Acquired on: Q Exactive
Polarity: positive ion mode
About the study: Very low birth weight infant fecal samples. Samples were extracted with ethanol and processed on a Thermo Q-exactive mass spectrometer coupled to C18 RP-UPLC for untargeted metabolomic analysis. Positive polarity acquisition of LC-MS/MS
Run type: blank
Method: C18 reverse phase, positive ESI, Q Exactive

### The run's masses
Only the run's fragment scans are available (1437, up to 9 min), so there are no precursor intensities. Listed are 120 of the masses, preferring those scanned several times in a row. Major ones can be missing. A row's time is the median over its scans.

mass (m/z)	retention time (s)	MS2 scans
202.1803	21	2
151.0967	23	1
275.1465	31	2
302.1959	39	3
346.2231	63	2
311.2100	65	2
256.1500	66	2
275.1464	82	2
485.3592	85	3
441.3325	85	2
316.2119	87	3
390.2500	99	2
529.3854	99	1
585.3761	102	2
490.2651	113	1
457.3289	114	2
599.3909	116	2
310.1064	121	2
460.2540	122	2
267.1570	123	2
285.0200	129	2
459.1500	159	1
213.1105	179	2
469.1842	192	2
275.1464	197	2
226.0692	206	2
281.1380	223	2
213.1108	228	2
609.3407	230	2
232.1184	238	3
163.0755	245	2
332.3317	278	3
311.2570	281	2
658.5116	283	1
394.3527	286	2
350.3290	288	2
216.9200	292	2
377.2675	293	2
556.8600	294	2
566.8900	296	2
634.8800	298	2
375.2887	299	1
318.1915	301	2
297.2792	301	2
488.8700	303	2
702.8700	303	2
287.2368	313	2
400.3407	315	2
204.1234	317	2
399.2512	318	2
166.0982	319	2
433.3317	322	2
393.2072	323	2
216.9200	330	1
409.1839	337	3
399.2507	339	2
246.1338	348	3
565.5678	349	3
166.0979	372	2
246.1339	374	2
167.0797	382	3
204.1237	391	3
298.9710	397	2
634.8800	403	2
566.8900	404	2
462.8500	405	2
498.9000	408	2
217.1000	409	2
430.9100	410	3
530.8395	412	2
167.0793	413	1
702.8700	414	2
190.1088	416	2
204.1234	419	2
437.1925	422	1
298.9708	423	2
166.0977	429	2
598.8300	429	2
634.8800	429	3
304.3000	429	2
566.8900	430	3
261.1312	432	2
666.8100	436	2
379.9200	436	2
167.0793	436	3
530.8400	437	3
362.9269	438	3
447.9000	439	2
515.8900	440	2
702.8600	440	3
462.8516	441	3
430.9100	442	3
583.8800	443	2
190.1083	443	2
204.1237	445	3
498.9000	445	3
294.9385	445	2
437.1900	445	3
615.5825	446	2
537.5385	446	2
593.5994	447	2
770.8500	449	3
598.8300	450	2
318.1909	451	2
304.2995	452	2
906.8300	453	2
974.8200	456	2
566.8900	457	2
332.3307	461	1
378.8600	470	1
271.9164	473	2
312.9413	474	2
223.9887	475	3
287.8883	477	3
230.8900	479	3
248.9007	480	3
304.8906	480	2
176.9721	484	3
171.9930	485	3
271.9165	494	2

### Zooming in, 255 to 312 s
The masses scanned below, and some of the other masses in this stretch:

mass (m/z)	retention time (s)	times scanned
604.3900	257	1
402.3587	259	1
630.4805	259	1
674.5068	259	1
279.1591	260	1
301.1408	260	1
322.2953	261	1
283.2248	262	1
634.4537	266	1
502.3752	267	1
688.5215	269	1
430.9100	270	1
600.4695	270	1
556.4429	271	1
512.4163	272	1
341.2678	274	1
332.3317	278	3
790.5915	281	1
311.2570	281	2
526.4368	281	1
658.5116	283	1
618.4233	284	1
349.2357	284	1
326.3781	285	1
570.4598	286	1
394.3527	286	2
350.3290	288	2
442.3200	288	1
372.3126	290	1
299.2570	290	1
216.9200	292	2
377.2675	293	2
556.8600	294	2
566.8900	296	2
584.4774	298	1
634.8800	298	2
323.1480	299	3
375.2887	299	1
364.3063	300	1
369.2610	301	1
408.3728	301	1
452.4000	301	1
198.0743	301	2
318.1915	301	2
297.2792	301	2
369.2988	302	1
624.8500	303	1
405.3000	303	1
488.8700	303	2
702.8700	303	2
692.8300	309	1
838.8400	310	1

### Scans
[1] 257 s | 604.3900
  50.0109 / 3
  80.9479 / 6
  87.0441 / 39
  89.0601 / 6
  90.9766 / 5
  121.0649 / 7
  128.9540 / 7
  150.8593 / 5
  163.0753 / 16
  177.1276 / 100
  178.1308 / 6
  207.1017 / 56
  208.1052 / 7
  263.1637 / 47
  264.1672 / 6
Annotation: Likely Cc1cc(CCC(=O)OCCOCCOCCOC(=O)CCc2cc(C)c(O)c(C(C)(C)C)c2)cc(C(C)(C)C)c1O (C34H50O8, [M+NH4]+). (p = 0.85). Likely class: Benzene and substituted derivatives.
Peak formulas, by exact mass:
  263.1637 C16H23O3+ (*CCOC(=O)CCc1cc(C)c(O)c(C(C)(C)C)c1)
  207.1017 C12H15O3+
  177.1276 C12H17O+ (*Cc1cc(C)c(O)c(C(C)(C)C)c1)
  163.0753 C10H11O2+
  121.0649 C8H9O+
  87.0441 C4H7O2+
Chance of each structure for C34H50O8 [M+NH4]+:
  85% Cc1cc(CCC(=O)OCCOCCOCCOC(=O)CCc2cc(C)c(O)c(C(C)(C)C)c2)cc(C(C)(C)C)c1O
  15% other

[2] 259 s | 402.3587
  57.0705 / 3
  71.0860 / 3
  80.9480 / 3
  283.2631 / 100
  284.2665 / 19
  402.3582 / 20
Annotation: Best ion formula, uncertain: C23H48NO4+. (p = 0.76).
Peak formulas, by exact mass:
  402.3582 C23H48NO4+ precursor
  283.2631 C18H35O2+

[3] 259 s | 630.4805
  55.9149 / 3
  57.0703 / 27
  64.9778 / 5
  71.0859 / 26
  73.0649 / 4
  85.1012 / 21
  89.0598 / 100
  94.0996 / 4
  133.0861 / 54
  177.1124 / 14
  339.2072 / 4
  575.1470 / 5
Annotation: [M+NH4]+ of C31H64O11; a weak lead is CCCCCCCCCCCOCCOCCOCCOCCOCCOCCOCCOCCOCCOCCO or something close to it. (p = 0.59). Likely class: Organooxygen compounds.
Peak formulas, by exact mass:
  177.1124 C8H17O4+
  133.0861 C6H13O3+
  89.0598 C4H9O2+
  85.1012 C6H13+
  73.0649 C4H9O+
  71.0859 C5H11+
  57.0703 C4H9+

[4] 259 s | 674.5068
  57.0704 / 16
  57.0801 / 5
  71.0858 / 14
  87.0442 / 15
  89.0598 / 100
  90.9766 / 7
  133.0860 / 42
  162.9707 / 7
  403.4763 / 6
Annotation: [M+NH4]+ of C33H68O12; a weak lead is CCCCCCCCCCCOCCOCCOCCOCCOCCOCCOCCOCCOCCOCCOCCO or something close to it. (p = 0.63). Likely class: Organooxygen compounds.
Peak formulas, by exact mass:
  133.0860 C6H13O3+
  89.0598 C4H9O2+
  87.0442 C4H7O2+
  71.0858 C5H11+
  57.0704 C4H9+

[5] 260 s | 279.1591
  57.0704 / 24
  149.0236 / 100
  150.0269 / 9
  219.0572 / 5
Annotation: [M+H]+ of C16H22O4; a weak lead is Dibutyl phthalate, CCCCOC(=O)c1ccccc1C(=O)OCCCC or something close to it. (p = 0.55). Likely class: Benzene and substituted derivatives.
Peak formulas, by exact mass:
  149.0236 C8H5O3+
  57.0704 C4H9+

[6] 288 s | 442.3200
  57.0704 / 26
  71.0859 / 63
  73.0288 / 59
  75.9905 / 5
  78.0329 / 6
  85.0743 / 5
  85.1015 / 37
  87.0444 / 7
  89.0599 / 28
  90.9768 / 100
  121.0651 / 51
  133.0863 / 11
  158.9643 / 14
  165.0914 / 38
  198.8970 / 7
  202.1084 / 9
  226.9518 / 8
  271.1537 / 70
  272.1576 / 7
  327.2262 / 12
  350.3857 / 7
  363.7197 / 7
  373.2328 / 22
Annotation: C24H44NO6+; most likely C24H40O6 as [M+NH4]+. No structure assigned. (p = 0.85).
Peak formulas, by exact mass:
  271.1537 C14H23O5+
  202.1084 C9H16NO4+
  165.0914 C10H13O2+
  121.0651 C8H9O+
  87.0444 C4H7O2+
  85.1015 C6H13+
  73.0288 C3H5O2+
  71.0859 C5H11+
  57.0704 C4H9+

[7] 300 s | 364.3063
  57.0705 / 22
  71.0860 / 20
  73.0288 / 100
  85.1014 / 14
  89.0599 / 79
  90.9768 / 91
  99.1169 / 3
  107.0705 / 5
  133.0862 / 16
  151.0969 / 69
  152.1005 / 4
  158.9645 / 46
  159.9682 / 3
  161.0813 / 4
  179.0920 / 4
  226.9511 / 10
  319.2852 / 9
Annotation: [M+NH4]+ of C19H38O5; a weak lead is 2-[2-(2-dodecoxyethoxy)ethoxy]ethyl formate, CCCCCCCCCCCCOCCOCCOCCOC=O or something close to it. (p = 0.52).
Peak formulas, by exact mass:
  319.2852 C18H39O4+ (CH3NO lost)
  179.0920 C7H15O5+
  151.0969 C6H15O4+
  107.0705 C4H11O3+
  85.1014 C6H13+
  73.0288 C3H5O2+
  71.0860 C5H11+
  57.0705 C4H9+

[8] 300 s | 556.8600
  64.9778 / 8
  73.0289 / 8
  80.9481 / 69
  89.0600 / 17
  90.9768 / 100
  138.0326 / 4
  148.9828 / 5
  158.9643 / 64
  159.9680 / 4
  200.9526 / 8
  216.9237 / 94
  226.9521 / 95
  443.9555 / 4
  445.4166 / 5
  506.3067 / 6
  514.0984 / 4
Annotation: Reads as inorganic or metal-containing ion. (p = 0.80)

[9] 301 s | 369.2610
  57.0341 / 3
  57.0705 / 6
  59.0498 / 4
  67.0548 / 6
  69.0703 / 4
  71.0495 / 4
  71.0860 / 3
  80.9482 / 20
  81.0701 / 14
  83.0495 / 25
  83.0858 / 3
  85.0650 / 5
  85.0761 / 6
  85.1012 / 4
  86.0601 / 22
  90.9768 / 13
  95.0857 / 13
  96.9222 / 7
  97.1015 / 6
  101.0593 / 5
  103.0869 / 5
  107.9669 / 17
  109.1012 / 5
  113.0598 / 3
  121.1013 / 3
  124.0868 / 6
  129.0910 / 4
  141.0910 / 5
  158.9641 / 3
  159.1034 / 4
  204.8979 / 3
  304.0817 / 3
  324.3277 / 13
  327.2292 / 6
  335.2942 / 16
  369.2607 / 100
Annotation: Appears at about the same time as scan 7, and together they fit one molecule, C19H38O5, as [M+NH4]+ there and [M+Na]+ here. The ion is then C19H38NaO5+.

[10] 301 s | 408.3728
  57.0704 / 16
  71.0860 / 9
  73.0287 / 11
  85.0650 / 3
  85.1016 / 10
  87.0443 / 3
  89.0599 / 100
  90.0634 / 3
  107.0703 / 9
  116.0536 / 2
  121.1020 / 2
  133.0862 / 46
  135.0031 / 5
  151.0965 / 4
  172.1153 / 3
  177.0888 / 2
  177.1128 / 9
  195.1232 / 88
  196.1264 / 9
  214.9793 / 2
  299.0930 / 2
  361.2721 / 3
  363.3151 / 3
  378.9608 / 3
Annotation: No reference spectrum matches. No formula scored well. By mass alone: 107.0703 C4H11O3+, 89.0599 C4H9O2+, 85.1016 C6H13+, 73.0287 C3H5O2+, 71.0860 C5H11+, 57.0704 C4H9+.

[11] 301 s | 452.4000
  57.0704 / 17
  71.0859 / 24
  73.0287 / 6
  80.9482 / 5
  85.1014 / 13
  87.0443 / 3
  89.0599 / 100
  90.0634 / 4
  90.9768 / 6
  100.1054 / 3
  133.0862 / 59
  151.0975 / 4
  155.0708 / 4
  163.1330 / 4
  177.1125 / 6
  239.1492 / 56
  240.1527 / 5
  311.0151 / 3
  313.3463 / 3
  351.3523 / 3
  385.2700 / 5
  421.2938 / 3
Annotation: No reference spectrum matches. No formula scored well. By mass alone: 133.0862 C6H13O3+, 89.0599 C4H9O2+, 85.1014 C6H13+, 73.0287 C3H5O2+, 71.0859 C5H11+, 57.0704 C4H9+.

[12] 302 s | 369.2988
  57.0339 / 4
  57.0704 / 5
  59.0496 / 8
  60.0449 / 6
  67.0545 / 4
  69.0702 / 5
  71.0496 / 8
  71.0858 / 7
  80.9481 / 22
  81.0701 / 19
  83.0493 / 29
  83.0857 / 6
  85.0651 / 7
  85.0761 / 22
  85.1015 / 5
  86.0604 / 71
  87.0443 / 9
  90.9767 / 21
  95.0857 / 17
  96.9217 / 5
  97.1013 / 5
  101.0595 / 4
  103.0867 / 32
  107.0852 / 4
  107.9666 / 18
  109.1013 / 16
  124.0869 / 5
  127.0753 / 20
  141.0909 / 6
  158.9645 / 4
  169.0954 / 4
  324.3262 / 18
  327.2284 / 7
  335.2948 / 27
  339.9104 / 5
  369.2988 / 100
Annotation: Best ion formula, uncertain: C22H41O4+. A better scan would help confirm this.

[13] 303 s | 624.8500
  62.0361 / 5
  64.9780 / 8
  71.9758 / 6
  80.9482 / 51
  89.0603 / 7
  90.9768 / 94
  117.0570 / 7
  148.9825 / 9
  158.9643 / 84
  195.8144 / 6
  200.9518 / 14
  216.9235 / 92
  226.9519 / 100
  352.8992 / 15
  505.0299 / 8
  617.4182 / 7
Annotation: Reads as inorganic or metal-containing ion. (p = 0.80)

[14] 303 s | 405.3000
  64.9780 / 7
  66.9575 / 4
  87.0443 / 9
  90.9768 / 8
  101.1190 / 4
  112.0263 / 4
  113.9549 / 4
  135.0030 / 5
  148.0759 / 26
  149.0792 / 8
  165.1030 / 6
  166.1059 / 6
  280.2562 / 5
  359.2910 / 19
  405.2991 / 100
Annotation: Best ion formula, uncertain: C25H41O4+. A better scan would help confirm this.

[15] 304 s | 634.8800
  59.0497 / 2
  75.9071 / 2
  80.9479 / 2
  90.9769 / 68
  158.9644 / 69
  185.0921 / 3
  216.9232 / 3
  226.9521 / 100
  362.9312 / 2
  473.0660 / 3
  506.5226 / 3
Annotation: Reads as salt cluster ion. (p = 0.80)

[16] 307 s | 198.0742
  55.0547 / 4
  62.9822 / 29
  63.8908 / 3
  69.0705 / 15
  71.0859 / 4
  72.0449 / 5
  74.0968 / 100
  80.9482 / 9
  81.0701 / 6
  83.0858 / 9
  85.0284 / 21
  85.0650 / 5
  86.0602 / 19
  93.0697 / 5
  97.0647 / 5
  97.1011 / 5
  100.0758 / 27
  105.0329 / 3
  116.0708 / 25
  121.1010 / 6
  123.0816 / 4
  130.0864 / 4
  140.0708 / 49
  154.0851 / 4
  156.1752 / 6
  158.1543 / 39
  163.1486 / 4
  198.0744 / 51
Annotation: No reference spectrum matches. No formula scored well. By mass alone: 116.0708 C5H10NO2+, 93.0697 C7H9+, 86.0602 C4H8NO+, 85.0284 C4H5O2+, 74.0968 C4H12N+, 72.0449 C3H6NO+, 69.0705 C5H9+.

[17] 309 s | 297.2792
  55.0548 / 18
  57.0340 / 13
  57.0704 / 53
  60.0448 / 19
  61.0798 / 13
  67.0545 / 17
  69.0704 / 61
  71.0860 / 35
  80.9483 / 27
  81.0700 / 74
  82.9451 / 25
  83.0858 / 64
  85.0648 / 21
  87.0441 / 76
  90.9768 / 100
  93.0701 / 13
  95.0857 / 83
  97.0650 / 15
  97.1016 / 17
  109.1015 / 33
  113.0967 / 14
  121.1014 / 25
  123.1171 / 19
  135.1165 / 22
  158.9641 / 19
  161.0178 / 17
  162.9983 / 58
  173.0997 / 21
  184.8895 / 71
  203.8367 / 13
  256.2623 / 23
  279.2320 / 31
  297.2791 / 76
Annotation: C19H37O2+; most likely C19H36O2 as [M+H]+. No structure assigned. (p = 0.72).
Peak formulas, by exact mass:
  297.2791 C19H37O2+ precursor
  135.1165 C10H15+
  123.1171 C9H15+
  121.1014 C9H13+
  113.0967 C7H13O+
  109.1015 C8H13+
  97.1016 C7H13+
  97.0650 C6H9O+
  95.0857 C7H11+
  93.0701 C7H9+
  87.0441 C4H7O2+
  85.0648 C5H9O+
  83.0858 C6H11+
  81.0700 C6H9+
  71.0860 C5H11+
  69.0704 C5H9+
  67.0545 C5H7+
  57.0704 C4H9+
  57.0340 C3H5O+
  55.0548 C4H7+

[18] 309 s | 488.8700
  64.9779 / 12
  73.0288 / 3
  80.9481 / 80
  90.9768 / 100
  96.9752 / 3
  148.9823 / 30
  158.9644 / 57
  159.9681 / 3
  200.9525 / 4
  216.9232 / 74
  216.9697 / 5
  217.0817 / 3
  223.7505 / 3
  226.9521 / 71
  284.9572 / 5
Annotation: Reads as inorganic or metal-containing ion. (p = 0.80)

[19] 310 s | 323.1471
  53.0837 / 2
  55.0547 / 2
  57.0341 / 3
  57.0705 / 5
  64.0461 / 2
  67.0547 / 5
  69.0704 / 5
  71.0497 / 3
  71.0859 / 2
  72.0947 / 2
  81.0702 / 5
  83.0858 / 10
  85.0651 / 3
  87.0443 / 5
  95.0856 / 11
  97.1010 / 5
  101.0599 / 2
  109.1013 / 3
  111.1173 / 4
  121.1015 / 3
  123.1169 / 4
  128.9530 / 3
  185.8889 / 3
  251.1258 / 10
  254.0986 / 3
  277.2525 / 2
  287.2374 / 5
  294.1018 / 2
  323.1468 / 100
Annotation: Best ion formula, uncertain: C15H24NaO6+. (p = 0.63).
Peak formulas, by exact mass:
  323.1468 C15H24NaO6+ precursor
  251.1258 C12H20NaO4+ (C3H4O2 lost)
  123.1169 C9H15+
  121.1015 C9H13+
  111.1173 C8H15+
  109.1013 C8H13+
  101.0599 C5H9O2+
  97.1010 C7H13+
  95.0856 C7H11+
  87.0443 C4H7O2+
  85.0651 C5H9O+
  83.0858 C6H11+
  81.0702 C6H9+
  71.0859 C5H11+
  71.0497 C4H7O+
  69.0704 C5H9+
  67.0547 C5H7+
  57.0705 C4H9+
  57.0341 C3H5O+
  55.0547 C4H7+

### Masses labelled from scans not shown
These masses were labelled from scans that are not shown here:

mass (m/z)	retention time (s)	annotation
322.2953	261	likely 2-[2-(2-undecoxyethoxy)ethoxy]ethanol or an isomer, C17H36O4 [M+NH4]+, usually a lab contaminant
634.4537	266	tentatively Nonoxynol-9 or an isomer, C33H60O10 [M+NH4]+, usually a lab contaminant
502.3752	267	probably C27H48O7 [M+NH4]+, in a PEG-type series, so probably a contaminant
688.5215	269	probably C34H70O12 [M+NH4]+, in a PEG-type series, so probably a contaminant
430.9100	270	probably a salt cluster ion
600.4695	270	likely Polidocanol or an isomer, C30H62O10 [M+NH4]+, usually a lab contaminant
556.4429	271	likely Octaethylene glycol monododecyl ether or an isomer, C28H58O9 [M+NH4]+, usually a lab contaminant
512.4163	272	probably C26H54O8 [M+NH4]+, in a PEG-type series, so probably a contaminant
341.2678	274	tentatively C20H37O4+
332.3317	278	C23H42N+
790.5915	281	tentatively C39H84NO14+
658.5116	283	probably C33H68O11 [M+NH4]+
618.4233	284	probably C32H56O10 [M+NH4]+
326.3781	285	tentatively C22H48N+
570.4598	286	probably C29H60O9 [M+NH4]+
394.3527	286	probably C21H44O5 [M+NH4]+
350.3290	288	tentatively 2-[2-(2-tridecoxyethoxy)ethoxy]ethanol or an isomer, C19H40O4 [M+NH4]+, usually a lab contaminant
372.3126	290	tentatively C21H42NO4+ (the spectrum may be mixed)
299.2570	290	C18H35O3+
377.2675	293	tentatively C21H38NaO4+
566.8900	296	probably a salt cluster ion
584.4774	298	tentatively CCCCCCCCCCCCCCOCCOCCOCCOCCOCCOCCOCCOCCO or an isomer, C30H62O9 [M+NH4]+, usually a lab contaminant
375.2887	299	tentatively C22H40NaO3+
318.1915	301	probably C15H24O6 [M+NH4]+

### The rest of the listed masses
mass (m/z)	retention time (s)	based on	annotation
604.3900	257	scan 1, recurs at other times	likely Cc1cc(CCC(=O)OCCOCCOCCOC(=O)CCc2cc(C)c(O)c(C(C)(C)C)c2)cc(C(C)(C)C)c1O, C34H50O8 [M+NH4]+, usually a lab contaminant (perhaps background, or a peak's tail)
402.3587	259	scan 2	tentatively C23H48NO4+
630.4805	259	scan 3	tentatively CCCCCCCCCCCOCCOCCOCCOCCOCCOCCOCCOCCOCCOCCO or an isomer, C31H64O11 [M+NH4]+, usually a lab contaminant
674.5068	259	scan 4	tentatively CCCCCCCCCCCOCCOCCOCCOCCOCCOCCOCCOCCOCCOCCOCCO or an isomer, C33H68O12 [M+NH4]+, usually a lab contaminant
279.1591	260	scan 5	tentatively Dibutyl phthalate or an isomer, C16H22O4 [M+H]+, usually a lab contaminant
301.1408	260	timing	probably [M+Na]+ of the molecule that gives 279.1591 (tentatively Dibutyl phthalate or an isomer), usually a lab contaminant
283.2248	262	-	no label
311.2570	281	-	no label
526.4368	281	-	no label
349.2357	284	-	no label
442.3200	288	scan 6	probably C24H40O6 [M+NH4]+
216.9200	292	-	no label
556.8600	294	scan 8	probably an inorganic or metal-containing ion
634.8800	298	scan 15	probably a salt cluster ion
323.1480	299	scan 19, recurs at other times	tentatively C15H24NaO6+ (perhaps background, or a peak's tail)
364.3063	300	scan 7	tentatively 2-[2-(2-dodecoxyethoxy)ethoxy]ethyl formate or an isomer, C19H38O5 [M+NH4]+, usually a lab contaminant
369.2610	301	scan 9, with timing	probably [M+Na]+ of the molecule that gives 364.3063 (tentatively 2-[2-(2-dodecoxyethoxy)ethoxy]ethyl formate or an isomer), usually a lab contaminant
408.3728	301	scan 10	no label
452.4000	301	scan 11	no label
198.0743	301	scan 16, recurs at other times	no label (perhaps background, or a peak's tail)
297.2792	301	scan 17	probably C19H36O2 [M+H]+
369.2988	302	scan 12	tentatively C22H41O4+
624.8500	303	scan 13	probably an inorganic or metal-containing ion
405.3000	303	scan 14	tentatively C25H41O4+
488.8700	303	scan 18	probably an inorganic or metal-containing ion
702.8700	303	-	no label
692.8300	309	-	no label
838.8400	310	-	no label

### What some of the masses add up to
- At 260 s, 2 masses probably come from one molecule, tentatively Dibutyl phthalate or an isomer (C16H22O4), usually a lab contaminant: 279.1591 [M+H]+ and 301.1408 [M+Na]+.
- At 300 s, 2 masses probably come from one molecule, tentatively 2-[2-(2-dodecoxyethoxy)ethoxy]ethyl formate or an isomer (C19H38O5), usually a lab contaminant: 364.3063 [M+NH4]+ and 369.2610 [M+Na]+.